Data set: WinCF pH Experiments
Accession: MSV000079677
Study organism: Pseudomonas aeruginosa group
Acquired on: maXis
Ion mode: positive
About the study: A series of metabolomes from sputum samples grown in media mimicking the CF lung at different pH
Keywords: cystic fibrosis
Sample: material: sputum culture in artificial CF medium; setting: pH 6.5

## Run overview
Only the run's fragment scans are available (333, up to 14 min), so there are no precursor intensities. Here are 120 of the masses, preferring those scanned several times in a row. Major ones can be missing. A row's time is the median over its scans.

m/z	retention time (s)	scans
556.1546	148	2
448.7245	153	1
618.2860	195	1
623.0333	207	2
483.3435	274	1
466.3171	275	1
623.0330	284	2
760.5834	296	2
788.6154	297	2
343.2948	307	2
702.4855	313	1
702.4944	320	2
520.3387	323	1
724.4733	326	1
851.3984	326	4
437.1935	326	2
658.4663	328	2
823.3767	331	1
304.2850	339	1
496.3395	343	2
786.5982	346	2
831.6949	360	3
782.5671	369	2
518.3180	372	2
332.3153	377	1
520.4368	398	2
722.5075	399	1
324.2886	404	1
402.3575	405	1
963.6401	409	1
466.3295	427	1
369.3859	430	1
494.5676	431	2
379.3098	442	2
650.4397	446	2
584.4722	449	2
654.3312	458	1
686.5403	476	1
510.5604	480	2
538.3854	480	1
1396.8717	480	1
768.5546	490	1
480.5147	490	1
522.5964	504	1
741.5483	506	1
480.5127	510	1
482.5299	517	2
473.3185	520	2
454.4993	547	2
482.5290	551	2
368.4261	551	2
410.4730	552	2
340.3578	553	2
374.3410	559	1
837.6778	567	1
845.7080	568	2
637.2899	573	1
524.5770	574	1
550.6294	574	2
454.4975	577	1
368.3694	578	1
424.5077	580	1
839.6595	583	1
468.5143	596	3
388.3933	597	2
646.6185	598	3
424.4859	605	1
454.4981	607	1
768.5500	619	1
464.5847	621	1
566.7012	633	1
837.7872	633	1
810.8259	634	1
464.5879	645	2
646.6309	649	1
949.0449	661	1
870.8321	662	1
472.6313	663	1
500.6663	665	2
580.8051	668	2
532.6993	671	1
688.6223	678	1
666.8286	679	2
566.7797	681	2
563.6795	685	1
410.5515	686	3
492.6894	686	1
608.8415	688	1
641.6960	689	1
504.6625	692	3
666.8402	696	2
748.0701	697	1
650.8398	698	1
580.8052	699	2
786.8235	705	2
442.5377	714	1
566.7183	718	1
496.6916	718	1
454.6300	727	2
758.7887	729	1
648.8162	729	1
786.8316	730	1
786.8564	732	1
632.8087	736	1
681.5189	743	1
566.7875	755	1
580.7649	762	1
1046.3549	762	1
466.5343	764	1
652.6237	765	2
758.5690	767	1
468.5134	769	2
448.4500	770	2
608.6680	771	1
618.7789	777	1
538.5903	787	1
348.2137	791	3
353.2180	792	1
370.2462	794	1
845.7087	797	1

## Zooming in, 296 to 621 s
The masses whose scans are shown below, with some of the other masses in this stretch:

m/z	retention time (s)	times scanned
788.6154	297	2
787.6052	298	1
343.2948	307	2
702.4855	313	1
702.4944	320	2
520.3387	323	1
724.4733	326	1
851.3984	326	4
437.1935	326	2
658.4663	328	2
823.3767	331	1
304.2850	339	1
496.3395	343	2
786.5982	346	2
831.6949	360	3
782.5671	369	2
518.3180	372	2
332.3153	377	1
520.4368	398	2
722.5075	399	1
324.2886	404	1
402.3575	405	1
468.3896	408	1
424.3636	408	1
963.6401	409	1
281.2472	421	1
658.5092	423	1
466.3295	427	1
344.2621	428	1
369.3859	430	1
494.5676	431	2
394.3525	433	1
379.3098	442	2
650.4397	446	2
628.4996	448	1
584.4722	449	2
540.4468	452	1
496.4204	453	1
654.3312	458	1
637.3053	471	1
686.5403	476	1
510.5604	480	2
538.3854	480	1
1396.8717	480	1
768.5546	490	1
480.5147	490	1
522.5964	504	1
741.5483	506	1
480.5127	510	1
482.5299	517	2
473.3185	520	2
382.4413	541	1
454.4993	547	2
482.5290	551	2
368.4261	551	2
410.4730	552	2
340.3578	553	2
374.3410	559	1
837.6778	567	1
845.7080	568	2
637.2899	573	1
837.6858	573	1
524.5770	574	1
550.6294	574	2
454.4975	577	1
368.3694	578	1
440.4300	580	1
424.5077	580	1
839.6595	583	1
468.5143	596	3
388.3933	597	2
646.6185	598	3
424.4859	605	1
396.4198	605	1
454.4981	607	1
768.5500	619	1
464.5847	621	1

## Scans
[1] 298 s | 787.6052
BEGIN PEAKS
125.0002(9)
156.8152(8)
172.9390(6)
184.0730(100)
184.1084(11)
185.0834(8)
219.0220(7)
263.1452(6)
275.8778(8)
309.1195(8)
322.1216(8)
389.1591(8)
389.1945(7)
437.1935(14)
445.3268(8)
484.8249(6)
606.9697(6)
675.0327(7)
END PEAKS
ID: Tentative composition C44H85NO8P+. What was isolated is the M+1 isotope of that ion.

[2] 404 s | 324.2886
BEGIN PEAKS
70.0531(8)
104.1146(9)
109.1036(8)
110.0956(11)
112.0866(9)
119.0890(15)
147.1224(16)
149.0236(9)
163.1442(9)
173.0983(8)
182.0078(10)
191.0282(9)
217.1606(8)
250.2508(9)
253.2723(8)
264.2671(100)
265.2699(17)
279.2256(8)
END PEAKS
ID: Tentative composition C20H38NO2+.
Peak formulas, by exact mass:
  m/z 264.2671 C18H34N+
  m/z 110.0956 C7H12N+

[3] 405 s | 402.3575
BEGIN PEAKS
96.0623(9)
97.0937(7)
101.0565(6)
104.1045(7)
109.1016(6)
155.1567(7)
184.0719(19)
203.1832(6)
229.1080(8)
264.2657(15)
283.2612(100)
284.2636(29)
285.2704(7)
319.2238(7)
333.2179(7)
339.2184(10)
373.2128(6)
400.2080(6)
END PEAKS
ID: Tentative composition C23H48NO4+.
Peak formulas, by exact mass:
  m/z 283.2612 C18H35O2+
  m/z 109.1016 C8H13+

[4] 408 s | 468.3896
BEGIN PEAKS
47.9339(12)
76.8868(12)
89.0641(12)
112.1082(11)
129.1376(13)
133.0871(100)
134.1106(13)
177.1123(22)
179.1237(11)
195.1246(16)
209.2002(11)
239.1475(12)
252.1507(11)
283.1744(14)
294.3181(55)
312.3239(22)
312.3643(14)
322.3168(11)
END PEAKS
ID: Tentative composition C24H54NO7+.

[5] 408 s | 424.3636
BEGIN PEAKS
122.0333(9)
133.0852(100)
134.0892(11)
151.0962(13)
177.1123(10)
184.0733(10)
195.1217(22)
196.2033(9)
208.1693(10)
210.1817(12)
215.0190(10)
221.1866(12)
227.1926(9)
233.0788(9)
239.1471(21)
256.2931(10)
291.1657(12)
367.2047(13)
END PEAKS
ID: Likely Laureth-5, CCCCCCCCCCCCOCCOCCOCCOCCOCCO or a close isomer (C22H46O6, [M+NH4]+).
Ranked candidates for C22H46O6 [M+NH4]+:
  0.43 Laureth-5, CCCCCCCCCCCCOCCOCCOCCOCCOCCO
  0.04 CCCCCCOCCOCCOCCOCCOCCOCCCCCC
  0.04 CCCCCCCOCCOCCOCCOCCOCCOCCCCC
  0.03 CCCCCCCCOCCOCCOCCOCCOCCOCCCC
  0.46 other
Peak formulas, by exact mass:
  m/z 239.1471 C10H23O6+
  m/z 208.1693 C13H22NO+
  m/z 195.1217 C8H19O5+
  m/z 151.0962 C6H15O4+

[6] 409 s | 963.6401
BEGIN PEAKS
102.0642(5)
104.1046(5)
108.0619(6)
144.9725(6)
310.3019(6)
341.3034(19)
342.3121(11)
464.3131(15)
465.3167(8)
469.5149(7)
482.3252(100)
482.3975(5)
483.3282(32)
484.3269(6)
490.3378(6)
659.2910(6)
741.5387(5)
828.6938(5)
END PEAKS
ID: Ion formula C46H97N2O14P2+; adduct and structure open. This scan alone may not settle the call.
Peak formulas, by exact mass:
  m/z 341.3034 C21H41O3+

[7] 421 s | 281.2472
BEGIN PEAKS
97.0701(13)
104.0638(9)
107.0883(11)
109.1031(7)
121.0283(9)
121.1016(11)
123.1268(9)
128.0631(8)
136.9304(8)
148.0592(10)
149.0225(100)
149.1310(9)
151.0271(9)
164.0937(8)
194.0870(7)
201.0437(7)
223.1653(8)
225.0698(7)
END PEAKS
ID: Tentative composition C18H33O2+. This scan alone may not settle the call. Some main peaks are unassigned, so the spectrum may be mixed.

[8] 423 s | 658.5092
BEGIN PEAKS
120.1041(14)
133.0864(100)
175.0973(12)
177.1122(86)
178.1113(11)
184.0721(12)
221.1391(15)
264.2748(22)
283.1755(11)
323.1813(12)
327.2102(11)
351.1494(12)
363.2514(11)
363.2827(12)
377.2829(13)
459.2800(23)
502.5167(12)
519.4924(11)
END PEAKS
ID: C33H72NO11+; most likely C33H68O11 as [M+NH4]+. No structure assigned.
Ranked candidates for C33H68O11 [M+NH4]+:
  0.13 C13-Alcohol-10-ethoxylate, CCCCCCCCCCCCCOCCOCCOCCOCCOCCOCCOCCOCCOCCOCCO
  0.87 other
Peak formulas, by exact mass:
  m/z 459.2800 C20H43O11+
  m/z 283.1755 C12H27O7+
  m/z 221.1391 C10H21O5+
  m/z 177.1122 C8H17O4+
  m/z 175.0973 C8H15O4+
  m/z 133.0864 C6H13O3+

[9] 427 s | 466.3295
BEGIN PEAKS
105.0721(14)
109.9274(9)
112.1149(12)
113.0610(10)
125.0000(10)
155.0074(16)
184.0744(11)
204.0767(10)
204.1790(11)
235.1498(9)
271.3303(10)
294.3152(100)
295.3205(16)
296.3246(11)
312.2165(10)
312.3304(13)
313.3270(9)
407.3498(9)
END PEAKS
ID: Ion formula C23H49NO6P+; adduct and structure open.

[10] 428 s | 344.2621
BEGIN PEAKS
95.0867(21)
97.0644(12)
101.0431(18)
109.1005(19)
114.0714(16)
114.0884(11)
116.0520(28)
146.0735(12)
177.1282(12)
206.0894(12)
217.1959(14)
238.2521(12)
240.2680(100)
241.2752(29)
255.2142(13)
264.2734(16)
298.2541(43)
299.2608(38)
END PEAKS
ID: Tentative composition C19H38NO2S+.
Peak formulas, by exact mass:
  m/z 298.2541 C18H36NS+
  m/z 255.2142 C16H31S+
  m/z 240.2680 C16H34N+
  m/z 238.2521 C16H32N+
  m/z 217.1959 C16H25+
  m/z 177.1282 C12H17O+
  m/z 116.0520 C5H10NS+
  m/z 109.1005 C8H13+
  m/z 97.0644 C6H9O+

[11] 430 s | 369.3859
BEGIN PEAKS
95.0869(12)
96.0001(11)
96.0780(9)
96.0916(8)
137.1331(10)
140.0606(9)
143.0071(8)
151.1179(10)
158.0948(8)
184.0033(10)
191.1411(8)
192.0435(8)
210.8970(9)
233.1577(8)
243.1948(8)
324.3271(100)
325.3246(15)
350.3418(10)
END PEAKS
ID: Tentative composition C23H49N2O+. This scan alone may not settle the call.
Ranked candidates for C23H48N2O [M+H]+:
  0.22 Stearamidopropyl dimethylamine, CCCCCCCCCCCCCCCCCC(=O)NCCCN(C)C
  0.10 N-[3-(dimethylamino)propyl]-16-methylheptadecanamide, CC(C)CCCCCCCCCCCCCCC(=O)NCCCN(C)C
  0.04 N-[1-(dimethylamino)propan-2-yl]octadecanamide, CCCCCCCCCCCCCCCCCC(=O)NC(C)CN(C)C
  0.64 other
Peak formulas, by exact mass:
  m/z 324.3271 C21H42NO+
  m/z 137.1331 C10H17+

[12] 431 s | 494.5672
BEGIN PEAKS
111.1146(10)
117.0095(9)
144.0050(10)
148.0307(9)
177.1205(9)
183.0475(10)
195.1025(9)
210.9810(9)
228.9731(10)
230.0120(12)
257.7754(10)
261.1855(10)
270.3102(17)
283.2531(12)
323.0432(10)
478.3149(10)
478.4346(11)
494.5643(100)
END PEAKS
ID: Tentative composition C34H72N+. This scan alone may not settle the call.

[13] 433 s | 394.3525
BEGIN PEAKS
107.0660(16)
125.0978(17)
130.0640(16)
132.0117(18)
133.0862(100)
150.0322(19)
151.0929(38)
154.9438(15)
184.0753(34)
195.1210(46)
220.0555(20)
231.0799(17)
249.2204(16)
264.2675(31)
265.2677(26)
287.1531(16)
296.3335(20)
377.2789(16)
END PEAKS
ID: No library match. No formula scored well. Low-mass fragments fit 133.0862 C6H13O3+. Often a marker: 133.0862 (polyethylene glycol unit); isomers are possible.

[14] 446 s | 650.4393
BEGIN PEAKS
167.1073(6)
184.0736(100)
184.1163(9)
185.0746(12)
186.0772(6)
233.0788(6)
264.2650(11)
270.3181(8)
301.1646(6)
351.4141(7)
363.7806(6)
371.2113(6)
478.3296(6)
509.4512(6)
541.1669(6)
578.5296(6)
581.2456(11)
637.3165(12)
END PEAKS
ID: Likely the lipid PC 25:1;O (C33H64NO9P, [M+H]+).
Peak formulas, by exact mass:
  m/z 478.3296 C24H49NO6P+
  m/z 301.1646 C15H25O6+
  m/z 233.0788 C6H18O7P+
  m/z 184.0736 C5H15NO4P+
  m/z 167.1073 C10H15O2+

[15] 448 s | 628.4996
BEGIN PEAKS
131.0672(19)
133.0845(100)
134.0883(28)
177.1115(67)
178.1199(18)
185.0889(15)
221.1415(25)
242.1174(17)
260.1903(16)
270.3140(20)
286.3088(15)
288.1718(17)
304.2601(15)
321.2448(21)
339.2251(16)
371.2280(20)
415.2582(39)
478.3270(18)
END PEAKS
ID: Tentative composition C32H70NO10+.

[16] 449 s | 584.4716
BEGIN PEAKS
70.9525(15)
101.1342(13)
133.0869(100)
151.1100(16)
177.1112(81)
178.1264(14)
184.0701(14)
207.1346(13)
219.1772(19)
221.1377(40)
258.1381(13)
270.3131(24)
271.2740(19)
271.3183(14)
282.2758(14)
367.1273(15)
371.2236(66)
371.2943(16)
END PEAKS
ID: Tentative composition C30H66NO9+. This scan alone may not settle the call.

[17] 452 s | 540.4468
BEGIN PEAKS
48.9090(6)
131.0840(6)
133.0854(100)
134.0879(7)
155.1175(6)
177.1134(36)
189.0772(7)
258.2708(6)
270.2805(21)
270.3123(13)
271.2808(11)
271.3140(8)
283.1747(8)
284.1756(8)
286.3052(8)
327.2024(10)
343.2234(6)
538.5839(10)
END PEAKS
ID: Tentative composition C28H62NO8+. Class: Organooxygen compounds.
Peak formulas, by exact mass:
  m/z 327.2024 C14H31O8+
  m/z 283.1747 C12H27O7+
  m/z 270.2805 C17H36NO+

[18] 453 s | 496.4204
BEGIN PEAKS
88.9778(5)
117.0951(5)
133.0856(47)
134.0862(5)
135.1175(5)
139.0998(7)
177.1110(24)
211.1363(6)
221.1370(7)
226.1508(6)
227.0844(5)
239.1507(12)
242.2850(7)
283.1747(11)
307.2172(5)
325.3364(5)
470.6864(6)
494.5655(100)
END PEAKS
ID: C26H58NO7+; most likely C26H54O7 as [M+NH4]+. No structure assigned.

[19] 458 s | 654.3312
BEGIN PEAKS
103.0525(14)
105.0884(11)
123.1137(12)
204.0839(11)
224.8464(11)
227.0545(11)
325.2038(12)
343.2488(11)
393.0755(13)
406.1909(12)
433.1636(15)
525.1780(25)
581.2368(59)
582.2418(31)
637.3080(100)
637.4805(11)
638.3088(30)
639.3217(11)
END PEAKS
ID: Tentative composition C33H54NO8P2+. This spectrum alone may not be enough to confirm it.

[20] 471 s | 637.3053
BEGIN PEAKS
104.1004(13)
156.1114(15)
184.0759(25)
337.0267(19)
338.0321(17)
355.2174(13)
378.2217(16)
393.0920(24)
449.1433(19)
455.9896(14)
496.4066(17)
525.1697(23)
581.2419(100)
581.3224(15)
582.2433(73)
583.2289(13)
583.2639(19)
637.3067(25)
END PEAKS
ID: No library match. No formula scored well. Precursor loses C4H8 to 581.2419.

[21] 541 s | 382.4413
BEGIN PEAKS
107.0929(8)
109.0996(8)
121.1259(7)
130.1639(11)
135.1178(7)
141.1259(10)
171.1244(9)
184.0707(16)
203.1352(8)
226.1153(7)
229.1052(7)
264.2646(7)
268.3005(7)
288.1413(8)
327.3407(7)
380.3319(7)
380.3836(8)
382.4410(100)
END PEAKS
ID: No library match. No formula scored well.

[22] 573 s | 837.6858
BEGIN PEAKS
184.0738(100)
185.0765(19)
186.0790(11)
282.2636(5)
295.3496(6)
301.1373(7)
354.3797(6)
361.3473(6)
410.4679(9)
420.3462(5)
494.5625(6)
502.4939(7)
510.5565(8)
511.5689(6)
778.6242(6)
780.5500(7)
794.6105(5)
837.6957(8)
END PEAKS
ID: Tentatively the lipid SM 44:4;O2 (C49H93N2O6P, [M+H]+).
Peak formulas, by exact mass:
  m/z 494.5625 C34H72N+
  m/z 420.3462 C26H46NO3+
  m/z 361.3473 C25H45O+
  m/z 184.0738 C5H15NO4P+

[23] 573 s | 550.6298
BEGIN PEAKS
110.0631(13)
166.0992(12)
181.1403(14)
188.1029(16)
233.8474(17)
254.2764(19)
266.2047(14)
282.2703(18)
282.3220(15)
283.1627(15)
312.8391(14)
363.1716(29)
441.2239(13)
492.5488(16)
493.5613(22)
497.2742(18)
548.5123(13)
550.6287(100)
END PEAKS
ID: Tentative composition C38H80N+. Some main peaks are unassigned, so the spectrum may be mixed.

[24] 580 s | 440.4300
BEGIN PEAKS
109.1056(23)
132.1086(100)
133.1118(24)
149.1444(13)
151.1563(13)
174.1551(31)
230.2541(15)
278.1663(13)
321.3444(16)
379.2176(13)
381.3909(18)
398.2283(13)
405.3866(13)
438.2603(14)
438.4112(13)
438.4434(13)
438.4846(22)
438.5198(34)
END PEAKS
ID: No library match. No formula scored well.

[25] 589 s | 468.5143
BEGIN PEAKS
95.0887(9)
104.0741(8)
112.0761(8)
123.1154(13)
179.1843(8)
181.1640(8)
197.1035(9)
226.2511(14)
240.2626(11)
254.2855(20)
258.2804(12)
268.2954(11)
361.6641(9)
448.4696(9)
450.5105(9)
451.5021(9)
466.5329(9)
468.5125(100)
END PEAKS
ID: Tentative composition C31H66NO+. This scan alone may not settle the call.

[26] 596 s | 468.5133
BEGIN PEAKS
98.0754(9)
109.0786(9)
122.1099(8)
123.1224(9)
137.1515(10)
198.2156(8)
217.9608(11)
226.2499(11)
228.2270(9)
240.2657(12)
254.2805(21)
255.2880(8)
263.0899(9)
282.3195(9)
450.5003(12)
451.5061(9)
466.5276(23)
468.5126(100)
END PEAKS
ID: Tentative composition C31H66NO+. This scan alone may not settle the call.

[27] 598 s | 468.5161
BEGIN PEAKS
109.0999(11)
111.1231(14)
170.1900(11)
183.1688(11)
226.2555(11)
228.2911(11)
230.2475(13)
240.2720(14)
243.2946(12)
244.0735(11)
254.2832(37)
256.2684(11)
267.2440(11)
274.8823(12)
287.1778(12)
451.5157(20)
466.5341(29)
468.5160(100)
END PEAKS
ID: Tentative composition C31H66NO+. This scan alone may not settle the call.

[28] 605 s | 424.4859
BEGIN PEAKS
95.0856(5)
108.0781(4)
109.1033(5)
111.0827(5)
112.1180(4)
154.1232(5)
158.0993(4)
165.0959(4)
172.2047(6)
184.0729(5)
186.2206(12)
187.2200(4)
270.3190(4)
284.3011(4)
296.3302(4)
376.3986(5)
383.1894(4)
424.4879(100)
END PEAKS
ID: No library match. No formula scored well. Low-mass fragments fit 172.2047 C11H26N+, 154.1232 C9H16NO+, 95.0856 C7H11+.

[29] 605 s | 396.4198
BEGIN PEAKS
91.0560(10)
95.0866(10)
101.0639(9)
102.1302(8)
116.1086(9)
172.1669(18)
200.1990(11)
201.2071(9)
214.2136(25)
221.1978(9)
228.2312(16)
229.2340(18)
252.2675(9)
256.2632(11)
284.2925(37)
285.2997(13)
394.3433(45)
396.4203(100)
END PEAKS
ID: Tentative composition C26H54NO+. This scan alone may not settle the call.

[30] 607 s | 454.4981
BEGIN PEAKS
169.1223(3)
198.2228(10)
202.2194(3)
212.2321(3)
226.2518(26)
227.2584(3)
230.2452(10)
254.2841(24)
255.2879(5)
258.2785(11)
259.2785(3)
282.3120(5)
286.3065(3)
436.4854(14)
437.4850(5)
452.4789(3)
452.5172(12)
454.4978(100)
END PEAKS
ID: C30H64NO+; most likely C30H63NO as [M+H]+. No structure assigned. This scan alone may not settle the call.
Ranked candidates for C30H63NO [M+H]+:
  0.20 N-tetradecylhexadecan-1-amine oxide, CCCCCCCCCCCCCCCC[NH+]([O-])CCCCCCCCCCCCCC
  0.09 N-ethyl-N-tetradecyltetradecan-1-amine oxide, CCCCCCCCCCCCCC[N+]([O-])(CC)CCCCCCCCCCCCCC
  0.71 other
Peak formulas, by exact mass:
  m/z 454.4978 C30H64NO+ precursor
  m/z 436.4854 C30H62N+
  m/z 258.2785 C16H36NO+
  m/z 254.2841 C17H36N+
  m/z 226.2518 C15H32N+

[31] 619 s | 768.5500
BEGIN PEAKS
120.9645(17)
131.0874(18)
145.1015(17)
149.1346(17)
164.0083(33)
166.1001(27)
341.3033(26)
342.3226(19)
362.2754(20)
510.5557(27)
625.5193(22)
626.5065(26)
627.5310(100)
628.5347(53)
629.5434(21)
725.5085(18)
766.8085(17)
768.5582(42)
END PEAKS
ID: Tentative composition C43H79NO8P+.

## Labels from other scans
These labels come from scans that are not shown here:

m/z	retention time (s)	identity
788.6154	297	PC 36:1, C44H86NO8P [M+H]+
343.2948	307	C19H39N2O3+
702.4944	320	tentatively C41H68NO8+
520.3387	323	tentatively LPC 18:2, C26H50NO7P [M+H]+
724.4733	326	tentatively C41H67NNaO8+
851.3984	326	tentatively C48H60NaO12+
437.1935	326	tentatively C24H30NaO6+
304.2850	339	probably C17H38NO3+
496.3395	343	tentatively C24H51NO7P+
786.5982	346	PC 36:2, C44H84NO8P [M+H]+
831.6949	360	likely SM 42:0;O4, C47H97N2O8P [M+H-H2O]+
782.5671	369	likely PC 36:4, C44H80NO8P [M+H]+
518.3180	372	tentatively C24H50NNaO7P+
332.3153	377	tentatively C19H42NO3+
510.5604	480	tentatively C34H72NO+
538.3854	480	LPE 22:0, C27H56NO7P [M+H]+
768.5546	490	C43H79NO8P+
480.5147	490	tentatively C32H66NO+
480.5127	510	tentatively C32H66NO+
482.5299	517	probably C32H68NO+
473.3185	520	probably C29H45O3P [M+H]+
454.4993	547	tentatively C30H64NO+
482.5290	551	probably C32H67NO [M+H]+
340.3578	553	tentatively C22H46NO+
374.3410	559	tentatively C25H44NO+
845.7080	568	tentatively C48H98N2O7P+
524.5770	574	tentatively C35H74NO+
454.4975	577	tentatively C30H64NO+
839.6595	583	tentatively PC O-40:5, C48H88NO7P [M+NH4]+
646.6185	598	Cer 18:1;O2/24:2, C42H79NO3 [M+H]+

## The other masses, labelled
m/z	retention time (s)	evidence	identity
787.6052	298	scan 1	perhaps an isotope peak of C44H85NO8P+
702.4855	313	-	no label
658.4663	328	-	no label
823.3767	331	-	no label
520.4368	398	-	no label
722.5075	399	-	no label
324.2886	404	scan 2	tentatively C20H38NO2+
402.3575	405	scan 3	tentatively C23H48NO4+
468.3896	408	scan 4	tentatively C24H54NO7+
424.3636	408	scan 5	likely Laureth-5 or an isomer, C22H46O6 [M+NH4]+, usually a lab contaminant
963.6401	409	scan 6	probably C46H97N2O14P2+
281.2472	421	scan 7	tentatively C18H33O2+ (the spectrum may be mixed)
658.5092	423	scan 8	probably C33H68O11 [M+NH4]+
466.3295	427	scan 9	probably C23H49NO6P+
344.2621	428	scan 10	tentatively C19H38NO2S+
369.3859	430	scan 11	tentatively C23H49N2O+
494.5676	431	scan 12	tentatively C34H72N+
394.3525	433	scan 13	no label
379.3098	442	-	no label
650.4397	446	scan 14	likely PC 25:1;O, C33H64NO9P [M+H]+
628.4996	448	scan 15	tentatively C32H70NO10+
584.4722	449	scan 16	tentatively C30H66NO9+
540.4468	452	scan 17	tentatively C28H62NO8+
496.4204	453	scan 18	probably C26H54O7 [M+NH4]+
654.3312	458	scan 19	tentatively C33H54NO8P2+
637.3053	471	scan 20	no label
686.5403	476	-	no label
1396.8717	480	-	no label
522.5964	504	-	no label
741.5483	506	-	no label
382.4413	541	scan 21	no label
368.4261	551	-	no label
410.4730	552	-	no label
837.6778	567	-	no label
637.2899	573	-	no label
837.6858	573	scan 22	tentatively SM 44:4;O2, C49H93N2O6P [M+H]+
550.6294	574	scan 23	tentatively C38H80N+ (the spectrum may be mixed)
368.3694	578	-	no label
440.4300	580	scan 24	no label
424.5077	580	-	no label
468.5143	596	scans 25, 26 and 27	tentatively C31H66NO+
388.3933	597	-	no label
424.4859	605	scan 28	no label
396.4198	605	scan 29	tentatively C26H54NO+
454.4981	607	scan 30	probably C30H63NO [M+H]+
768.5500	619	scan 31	tentatively C43H79NO8P+
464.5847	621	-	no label